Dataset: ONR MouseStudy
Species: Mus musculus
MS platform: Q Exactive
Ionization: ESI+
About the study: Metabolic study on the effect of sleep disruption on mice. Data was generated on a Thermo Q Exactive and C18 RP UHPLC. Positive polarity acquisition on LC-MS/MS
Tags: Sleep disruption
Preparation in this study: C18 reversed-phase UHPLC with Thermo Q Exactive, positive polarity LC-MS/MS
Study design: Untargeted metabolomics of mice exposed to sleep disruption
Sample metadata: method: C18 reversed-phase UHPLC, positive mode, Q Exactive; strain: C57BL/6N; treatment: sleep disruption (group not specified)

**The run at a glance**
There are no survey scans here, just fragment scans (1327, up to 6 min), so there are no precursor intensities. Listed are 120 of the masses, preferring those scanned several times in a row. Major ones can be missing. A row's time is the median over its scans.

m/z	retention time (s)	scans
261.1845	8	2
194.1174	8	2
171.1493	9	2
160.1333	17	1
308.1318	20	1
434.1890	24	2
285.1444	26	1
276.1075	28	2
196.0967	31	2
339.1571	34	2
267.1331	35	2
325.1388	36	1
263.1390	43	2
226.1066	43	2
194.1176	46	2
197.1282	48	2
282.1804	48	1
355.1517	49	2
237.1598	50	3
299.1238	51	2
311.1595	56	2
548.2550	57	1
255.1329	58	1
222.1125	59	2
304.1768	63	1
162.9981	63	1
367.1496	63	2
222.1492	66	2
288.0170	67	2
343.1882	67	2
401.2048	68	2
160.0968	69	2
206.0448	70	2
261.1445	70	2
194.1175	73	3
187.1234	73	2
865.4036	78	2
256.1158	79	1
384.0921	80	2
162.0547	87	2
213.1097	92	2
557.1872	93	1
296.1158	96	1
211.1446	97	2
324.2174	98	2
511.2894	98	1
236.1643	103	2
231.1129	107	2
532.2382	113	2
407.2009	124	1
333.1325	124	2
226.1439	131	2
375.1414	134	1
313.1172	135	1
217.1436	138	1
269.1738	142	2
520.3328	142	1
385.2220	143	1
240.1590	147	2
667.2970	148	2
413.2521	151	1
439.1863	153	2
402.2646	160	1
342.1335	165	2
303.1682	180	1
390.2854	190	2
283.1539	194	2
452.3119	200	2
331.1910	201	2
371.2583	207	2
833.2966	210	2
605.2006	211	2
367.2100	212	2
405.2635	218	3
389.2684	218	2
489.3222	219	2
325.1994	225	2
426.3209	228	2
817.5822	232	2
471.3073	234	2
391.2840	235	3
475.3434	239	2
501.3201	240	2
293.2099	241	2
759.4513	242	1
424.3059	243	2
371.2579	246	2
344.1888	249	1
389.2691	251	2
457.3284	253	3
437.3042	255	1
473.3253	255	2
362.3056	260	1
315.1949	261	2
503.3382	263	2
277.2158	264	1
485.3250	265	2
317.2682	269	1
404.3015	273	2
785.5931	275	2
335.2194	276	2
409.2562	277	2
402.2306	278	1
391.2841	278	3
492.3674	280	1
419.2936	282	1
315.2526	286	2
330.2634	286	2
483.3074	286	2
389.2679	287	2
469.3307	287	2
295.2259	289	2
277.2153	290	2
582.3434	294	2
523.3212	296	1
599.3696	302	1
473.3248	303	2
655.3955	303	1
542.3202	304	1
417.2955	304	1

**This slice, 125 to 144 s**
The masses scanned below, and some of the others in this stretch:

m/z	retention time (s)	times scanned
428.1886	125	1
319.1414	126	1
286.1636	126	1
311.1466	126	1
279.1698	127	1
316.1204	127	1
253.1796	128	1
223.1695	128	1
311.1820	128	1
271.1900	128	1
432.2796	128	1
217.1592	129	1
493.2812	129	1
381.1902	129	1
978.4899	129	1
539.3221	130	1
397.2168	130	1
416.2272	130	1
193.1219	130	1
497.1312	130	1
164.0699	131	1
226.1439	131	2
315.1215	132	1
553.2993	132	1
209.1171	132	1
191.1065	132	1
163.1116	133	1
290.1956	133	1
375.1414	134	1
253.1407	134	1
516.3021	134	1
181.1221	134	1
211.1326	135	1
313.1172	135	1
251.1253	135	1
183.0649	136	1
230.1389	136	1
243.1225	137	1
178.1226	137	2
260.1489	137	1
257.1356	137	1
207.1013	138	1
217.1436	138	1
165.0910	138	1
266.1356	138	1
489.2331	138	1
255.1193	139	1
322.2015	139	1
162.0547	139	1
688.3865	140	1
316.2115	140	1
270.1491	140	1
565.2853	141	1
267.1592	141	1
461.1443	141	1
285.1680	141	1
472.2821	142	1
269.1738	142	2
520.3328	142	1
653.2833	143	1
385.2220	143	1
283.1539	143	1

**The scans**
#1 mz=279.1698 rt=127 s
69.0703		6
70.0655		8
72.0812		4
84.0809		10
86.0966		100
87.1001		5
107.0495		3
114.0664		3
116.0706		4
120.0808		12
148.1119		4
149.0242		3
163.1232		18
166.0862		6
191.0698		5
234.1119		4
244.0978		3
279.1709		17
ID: Likely formula C15H22N2O3 ([M+H]+, ion C15H23N2O3+). A better scan would help confirm this.
Possible structures for C15H22N2O3 [M+H]+ (probability): H-Ile-Phe, CCC(C)C(N)C(=O)NC(Cc1ccccc1)C(=O)O 0.19 | H-Leu-Phe-OH, CC(C)CC(N)C(=O)NC(Cc1ccccc1)C(=O)O 0.07 | other 0.74

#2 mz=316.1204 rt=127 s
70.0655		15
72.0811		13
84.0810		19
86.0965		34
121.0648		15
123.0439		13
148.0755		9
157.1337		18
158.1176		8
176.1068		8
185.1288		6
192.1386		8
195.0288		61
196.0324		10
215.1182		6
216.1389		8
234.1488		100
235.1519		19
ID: Small ions: 86.0965 C5H12N+, 84.0810 C5H10N+, 72.0811 C4H10N+, 70.0655 C4H8N+. Possible markers: 86.0965 (leucine or isoleucine immonium), 84.0810 (lysine or pipecolate immonium). Tentative formulas, best first: C14H22NO5S+, score 0.11. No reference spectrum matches.

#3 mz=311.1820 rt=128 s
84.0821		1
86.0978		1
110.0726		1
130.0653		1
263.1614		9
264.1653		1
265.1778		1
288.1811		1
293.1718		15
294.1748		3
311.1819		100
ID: Mass differences fit H2O to 293.1718. Ion formula probably C15H28NaO5+.

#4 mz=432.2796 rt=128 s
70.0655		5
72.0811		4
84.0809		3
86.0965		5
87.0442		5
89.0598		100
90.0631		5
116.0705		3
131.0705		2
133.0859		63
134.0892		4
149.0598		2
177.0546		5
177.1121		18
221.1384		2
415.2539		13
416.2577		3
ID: Mass differences fit NH3 to 415.2539. Likely Nonaethylene glycol, OCCOCCOCCOCCOCCOCCOCCOCCOCCO (C18H38O10, [M+NH4]+). Likely class: Organooxygen compounds.
Possible structures for C18H38O10 [M+NH4]+ (probability): Nonaethylene glycol, OCCOCCOCCOCCOCCOCCOCCOCCOCCO 0.86 | other 0.14

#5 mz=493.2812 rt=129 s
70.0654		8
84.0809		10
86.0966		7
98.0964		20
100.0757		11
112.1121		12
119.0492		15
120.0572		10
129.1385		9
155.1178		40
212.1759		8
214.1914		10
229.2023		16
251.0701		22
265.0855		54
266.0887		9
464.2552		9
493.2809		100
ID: [M+H]+ of C28H36N4O4; a weak lead is O=C1C2c3cc(ccc3OC2c2ccc(O)cc2)C2CC(O)=NCCCN1CCCCNCCCN2 or something close to it.
Possible structures for C28H36N4O4 [M+H]+ (probability): O=C1C2c3cc(ccc3OC2c2ccc(O)cc2)C2CC(O)=NCCCN1CCCCNCCCN2 0.35 | O=C1CC2NCCCNCCCCN(CCCN1)C(=O)C=Cc1ccc(O)c(c1)Oc1ccc2cc1 0.12 | O=C1CC2NCCCNCCCCN(CCCN1)C(=O)C1c3c(cccc32)OC1c1ccc(O)cc1 0.11 | O=C1CC2NCCCCNCCCN(CCCN1)C(=O)C1c3cc2ccc3OC1c1ccc(O)cc1 0.06 | other 0.36

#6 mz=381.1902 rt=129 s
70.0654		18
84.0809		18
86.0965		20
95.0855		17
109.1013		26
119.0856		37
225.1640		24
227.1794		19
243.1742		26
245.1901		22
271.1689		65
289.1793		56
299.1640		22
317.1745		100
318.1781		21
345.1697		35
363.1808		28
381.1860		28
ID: Mass differences fit H2O to 363.1808, 2 H2O to 345.1697, CH2O2 + H2O to 317.1745. Small ions: 119.0856 C9H11+, 109.1013 C8H13+, 86.0965 C5H12N+, 84.0809 C5H10N+, 70.0654 C4H8N+. Possible markers: 86.0965 (leucine or isoleucine immonium), 84.0809 (lysine or pipecolate immonium), 70.0654 (proline immonium). No formula scored well. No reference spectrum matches.

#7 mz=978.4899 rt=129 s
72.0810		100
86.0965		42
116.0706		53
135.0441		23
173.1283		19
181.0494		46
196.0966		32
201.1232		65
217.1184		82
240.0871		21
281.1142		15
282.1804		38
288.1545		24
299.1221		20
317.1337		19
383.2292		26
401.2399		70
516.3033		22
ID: Small ions: 116.0706 C5H10NO2+, 86.0965 C5H12N+, 72.0810 C4H10N+. Possible markers: 86.0965 (leucine or isoleucine immonium). No formula scored well. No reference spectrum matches.

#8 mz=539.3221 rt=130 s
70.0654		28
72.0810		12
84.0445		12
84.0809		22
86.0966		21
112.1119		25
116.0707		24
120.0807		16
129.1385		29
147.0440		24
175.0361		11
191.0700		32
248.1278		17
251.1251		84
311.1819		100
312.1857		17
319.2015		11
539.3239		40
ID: Likely formula C30H42N4O5 ([M+H]+, ion C30H43N4O5+). A better scan would help confirm this.

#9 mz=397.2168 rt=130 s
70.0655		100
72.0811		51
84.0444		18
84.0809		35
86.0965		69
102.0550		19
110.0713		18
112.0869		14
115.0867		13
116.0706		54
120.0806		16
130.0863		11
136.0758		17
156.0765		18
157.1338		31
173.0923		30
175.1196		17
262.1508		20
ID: Small ions: 116.0706 C5H10NO2+, 86.0965 C5H12N+, 84.0809 C5H10N+, 72.0811 C4H10N+, 70.0655 C4H8N+. Possible markers: 86.0965 (leucine or isoleucine immonium), 84.0809 (lysine or pipecolate immonium), 70.0655 (proline immonium). No formula scored well. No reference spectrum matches. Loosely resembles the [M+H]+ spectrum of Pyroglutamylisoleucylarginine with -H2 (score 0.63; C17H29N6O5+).

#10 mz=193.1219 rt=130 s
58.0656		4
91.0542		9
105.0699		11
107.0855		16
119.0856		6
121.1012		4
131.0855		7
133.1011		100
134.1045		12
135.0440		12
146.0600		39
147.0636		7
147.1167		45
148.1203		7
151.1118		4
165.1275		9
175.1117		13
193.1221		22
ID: Mass differences fit H2O to 175.1117, CH2O2 to 147.1167, C2H4O2 to 133.1011. Likely Jasmonic acid, CCC=CCC1C(=O)CCC1CC(=O)O (C12H18O3, [M+H-H2O]+).
Possible structures for C12H18O3 [M+H-H2O]+ (probability): Jasmonic acid, CCC=CCC1C(=O)CCC1CC(=O)O 0.74 | other 0.26

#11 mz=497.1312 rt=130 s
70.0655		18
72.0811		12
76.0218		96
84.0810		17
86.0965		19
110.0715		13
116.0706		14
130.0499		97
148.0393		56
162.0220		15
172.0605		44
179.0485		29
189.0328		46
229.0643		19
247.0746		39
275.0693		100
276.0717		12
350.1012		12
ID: Likely formula C20H24N4O9S ([M+H]+, ion C20H25N4O9S+).
Possible structures for C20H24N4O9S [M+H]+ (probability): CC(=O)NC(CCC(=O)NC(CSC(=O)c1ccccc1NC=O)C(=O)NCC(=O)O)C(=O)O (in silico) 0.17 | other 0.83

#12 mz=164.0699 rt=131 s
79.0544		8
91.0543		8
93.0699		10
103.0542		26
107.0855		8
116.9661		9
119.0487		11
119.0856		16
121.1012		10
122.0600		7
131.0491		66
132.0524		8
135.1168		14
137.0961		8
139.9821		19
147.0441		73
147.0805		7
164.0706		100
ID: Mass differences fit NH3 to 147.0441, CH3NO to 119.0487. Composition C9H10NO2+; not identified further.

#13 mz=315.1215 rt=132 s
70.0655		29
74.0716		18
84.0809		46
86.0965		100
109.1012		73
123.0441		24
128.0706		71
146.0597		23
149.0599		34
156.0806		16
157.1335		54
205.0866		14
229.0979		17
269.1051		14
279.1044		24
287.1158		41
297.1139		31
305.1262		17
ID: Likely calcium adduct ion: CaC12H23N2O5+.

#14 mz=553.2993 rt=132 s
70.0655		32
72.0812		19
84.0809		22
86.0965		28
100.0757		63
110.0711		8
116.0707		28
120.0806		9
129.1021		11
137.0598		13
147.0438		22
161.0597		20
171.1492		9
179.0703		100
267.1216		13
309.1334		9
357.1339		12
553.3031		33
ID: Small ions: 116.0707 C5H10NO2+, 86.0965 C5H12N+, 84.0809 C5H10N+, 72.0812 C4H10N+, 70.0655 C4H8N+. Possible markers: 86.0965 (leucine or isoleucine immonium), 84.0809 (lysine or pipecolate immonium), 70.0655 (proline immonium). No formula scored well. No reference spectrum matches.

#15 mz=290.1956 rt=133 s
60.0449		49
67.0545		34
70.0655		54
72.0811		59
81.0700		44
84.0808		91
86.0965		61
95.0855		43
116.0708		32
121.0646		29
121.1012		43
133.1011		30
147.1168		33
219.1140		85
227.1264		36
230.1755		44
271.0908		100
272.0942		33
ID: Mass differences fit C2H4O2 to 230.1755. Small ions: 86.0965 C5H12N+, 84.0808 C5H10N+, 72.0811 C4H10N+, 70.0655 C4H8N+, 60.0449 C2H6NO+. Possible markers: 86.0965 (leucine or isoleucine immonium), 84.0808 (lysine or pipecolate immonium), 70.0655 (proline immonium). No formula scored well. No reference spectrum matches.

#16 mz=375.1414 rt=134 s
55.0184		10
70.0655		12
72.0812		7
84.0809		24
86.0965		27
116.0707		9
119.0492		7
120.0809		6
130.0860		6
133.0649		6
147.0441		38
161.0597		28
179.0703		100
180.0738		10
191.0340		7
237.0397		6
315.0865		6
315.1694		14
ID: Small ions: 116.0707 C5H10NO2+, 86.0965 C5H12N+, 84.0809 C5H10N+, 70.0655 C4H8N+, 55.0184 C3H3O+. Possible markers: 86.0965 (leucine or isoleucine immonium), 84.0809 (lysine or pipecolate immonium). No formula scored well. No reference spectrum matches.

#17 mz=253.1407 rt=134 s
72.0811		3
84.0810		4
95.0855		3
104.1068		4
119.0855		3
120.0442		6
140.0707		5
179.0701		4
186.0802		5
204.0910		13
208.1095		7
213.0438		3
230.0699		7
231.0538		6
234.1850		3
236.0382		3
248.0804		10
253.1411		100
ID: Small ions: 104.1068 C5H14NO+, 95.0855 C7H11+, 84.0810 C5H10N+, 72.0811 C4H10N+. Possible markers: 104.1068 (choline), 84.0810 (lysine or pipecolate immonium). No formula scored well. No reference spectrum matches.

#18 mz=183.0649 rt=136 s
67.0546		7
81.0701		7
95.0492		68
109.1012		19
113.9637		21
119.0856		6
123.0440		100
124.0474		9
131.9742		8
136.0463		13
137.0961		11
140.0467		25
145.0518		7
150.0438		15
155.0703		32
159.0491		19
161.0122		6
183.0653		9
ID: Mass differences fit CO to 155.0703, C2H4O2 to 123.0440. Likely Syringaldehyde, COc1cc(C=O)cc(OC)c1O (C9H10O4, [M+H]+). A better scan would help confirm this.
Possible structures for C9H10O4 [M+H]+ (probability): Syringaldehyde, COc1cc(C=O)cc(OC)c1O 0.75 | other 0.25

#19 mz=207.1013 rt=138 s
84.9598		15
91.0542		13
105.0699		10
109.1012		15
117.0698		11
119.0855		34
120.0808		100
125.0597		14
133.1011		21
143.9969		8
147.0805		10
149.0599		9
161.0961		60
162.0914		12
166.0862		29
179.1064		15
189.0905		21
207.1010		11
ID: Mass differences fit H2O to 189.0905, CO to 179.1064, CH2O2 to 161.0961, C2H2O3 to 133.1011. Small ions: 133.1011 C10H13+, 119.0855 C9H11+, 117.0698 C9H9+, 109.1012 C8H13+, 91.0542 C7H7+. No formula scored well. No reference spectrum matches.

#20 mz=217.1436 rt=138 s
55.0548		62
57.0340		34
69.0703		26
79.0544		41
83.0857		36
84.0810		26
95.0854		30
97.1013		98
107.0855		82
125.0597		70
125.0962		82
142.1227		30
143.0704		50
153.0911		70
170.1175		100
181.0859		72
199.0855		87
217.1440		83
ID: Small ions: 143.0704 C7H11O3+, 125.0962 C8H13O+, 97.1013 C7H13+, 83.0857 C6H11+, 55.0548 C4H7+. No formula scored well. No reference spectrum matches.

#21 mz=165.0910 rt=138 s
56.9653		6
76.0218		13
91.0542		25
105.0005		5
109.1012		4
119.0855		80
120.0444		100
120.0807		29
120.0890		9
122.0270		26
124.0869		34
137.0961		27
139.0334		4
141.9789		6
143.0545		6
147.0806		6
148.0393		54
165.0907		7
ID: Mass differences fit CO to 137.0961, CH2O2 to 119.0855. Small ions: 120.0807 C8H10N+, 119.0855 C9H11+, 91.0542 C7H7+. Possible markers: 120.0807 (phenylalanine immonium), 91.0542 (benzyl or tropylium). No formula scored well. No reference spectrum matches.

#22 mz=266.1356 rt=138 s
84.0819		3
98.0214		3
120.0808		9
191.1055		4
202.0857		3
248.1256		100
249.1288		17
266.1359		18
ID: Likely formula C12H21NO4 ([M+Na]+, ion C12H21NNaO4+).

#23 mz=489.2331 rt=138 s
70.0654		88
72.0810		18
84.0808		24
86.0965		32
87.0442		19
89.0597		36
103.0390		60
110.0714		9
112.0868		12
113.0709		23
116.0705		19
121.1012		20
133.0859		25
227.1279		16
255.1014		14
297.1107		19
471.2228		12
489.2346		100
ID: Mass differences fit H2O to 471.2228. Small ions: 103.0390 C4H7O3+, 89.0597 C4H9O2+, 86.0965 C5H12N+, 84.0808 C5H10N+, 70.0654 C4H8N+. Possible markers: 89.0597 (polyethylene glycol unit), 86.0965 (leucine or isoleucine immonium), 84.0808 (lysine or pipecolate immonium). Tentative formulas, best first: C24H33N4O7+, score 0.17. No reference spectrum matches.

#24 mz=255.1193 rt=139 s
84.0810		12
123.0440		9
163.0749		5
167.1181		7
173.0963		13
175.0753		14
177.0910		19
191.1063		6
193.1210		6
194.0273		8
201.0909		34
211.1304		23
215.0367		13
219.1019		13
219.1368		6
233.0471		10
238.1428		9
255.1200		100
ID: Likely inorganic or metal-containing ion. A better scan would help confirm this.

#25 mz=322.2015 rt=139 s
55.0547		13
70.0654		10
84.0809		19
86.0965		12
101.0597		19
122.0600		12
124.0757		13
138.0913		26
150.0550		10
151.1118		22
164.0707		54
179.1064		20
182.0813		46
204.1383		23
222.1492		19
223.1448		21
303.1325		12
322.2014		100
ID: Ion formula probably C18H28NO4+.

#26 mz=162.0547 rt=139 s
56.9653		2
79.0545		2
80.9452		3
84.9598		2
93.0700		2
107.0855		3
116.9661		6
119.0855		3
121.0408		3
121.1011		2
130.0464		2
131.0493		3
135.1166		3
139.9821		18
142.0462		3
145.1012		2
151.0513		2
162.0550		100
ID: Ion formula probably C9H8NO2+. A better scan would help confirm this.

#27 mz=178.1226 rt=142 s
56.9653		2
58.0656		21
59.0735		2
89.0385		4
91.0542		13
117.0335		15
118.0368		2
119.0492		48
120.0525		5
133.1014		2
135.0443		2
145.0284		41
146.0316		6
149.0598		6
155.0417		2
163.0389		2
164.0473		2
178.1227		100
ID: Mass differences fit C3H9N to 119.0492. Likely formula C11H16NO ([M]+, ion C11H16NO+).
Possible structures for C11H16NO [M]+ (probability): (3-formylphenyl)methyl-trimethylazanium, C[N+](C)(C)Cc1cccc(C=O)c1 0.28 | trimethyl(phenacyl)azanium, C[N+](C)(C)CC(=O)c1ccccc1 0.17 | (2-formylphenyl)methyl-trimethylazanium, C[N+](C)(C)Cc1ccccc1C=O 0.10 | (4-formylphenyl)methyl-trimethylazanium, C[N+](C)(C)Cc1ccc(C=O)cc1 0.04 | other 0.41

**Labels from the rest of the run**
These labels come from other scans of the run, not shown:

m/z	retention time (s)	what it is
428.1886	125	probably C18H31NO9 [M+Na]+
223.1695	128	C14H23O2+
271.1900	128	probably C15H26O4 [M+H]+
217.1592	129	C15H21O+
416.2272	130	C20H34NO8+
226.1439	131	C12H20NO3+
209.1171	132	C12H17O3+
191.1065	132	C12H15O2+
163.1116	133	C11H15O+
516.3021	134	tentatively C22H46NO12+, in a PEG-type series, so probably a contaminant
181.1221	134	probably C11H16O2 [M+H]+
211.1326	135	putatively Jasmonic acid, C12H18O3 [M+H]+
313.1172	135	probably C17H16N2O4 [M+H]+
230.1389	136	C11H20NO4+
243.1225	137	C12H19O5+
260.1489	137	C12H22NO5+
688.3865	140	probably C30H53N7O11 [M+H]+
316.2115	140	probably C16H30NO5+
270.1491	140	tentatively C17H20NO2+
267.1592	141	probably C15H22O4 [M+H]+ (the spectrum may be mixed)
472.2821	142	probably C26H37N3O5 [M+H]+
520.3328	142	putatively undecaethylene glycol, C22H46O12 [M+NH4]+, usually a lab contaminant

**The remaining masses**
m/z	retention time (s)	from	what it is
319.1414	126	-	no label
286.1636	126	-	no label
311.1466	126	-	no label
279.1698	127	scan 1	probably C15H22N2O3 [M+H]+
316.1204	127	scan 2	no label
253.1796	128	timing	probably [M+H-H2O]+ of the molecule that gives 271.1900 (C15H26O4)
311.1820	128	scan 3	tentatively C15H28NaO5+
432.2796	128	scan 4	likely Nonaethylene glycol, C18H38O10 [M+NH4]+, usually a lab contaminant
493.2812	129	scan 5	tentatively O=C1C2c3cc(ccc3OC2c2ccc(O)cc2)C2CC(O)=NCCCN1CCCCNCCCN2 or an isomer, C28H36N4O4 [M+H]+
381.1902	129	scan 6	no label
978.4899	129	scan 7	no label
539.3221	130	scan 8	probably C30H42N4O5 [M+H]+
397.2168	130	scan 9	no label
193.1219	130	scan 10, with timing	probably [M+H-H2O]+ of the molecule that gives 211.1326 (putatively Jasmonic acid)
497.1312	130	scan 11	probably C20H24N4O9S [M+H]+
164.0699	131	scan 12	probably C9H10NO2+
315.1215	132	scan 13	probably a calcium adduct ion
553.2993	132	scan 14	no label
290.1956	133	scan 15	no label
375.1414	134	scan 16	no label
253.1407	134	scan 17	no label
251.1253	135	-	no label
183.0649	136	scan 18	likely Syringaldehyde, C9H10O4 [M+H]+
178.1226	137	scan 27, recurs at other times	probably C11H16NO [M]+ (perhaps background, or a peak's tail)
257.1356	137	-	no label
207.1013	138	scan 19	no label
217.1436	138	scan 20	no label
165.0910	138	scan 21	no label
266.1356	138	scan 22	probably C12H21NO4 [M+Na]+
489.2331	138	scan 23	no label
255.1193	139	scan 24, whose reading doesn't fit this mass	no label
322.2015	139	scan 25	tentatively C18H28NO4+
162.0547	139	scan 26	tentatively C9H8NO2+
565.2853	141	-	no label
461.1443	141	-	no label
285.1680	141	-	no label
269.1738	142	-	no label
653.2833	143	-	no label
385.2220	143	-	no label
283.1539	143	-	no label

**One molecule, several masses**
- At 128 s, 2 masses probably come from one molecule, C15H26O4: 271.1900 [M+H]+ and 253.1796 [M+H-H2O]+.
- At 135 s, 2 masses probably come from one molecule, putatively Jasmonic acid (C12H18O3): 211.1326 [M+H]+ and 193.1219 [M+H-H2O]+.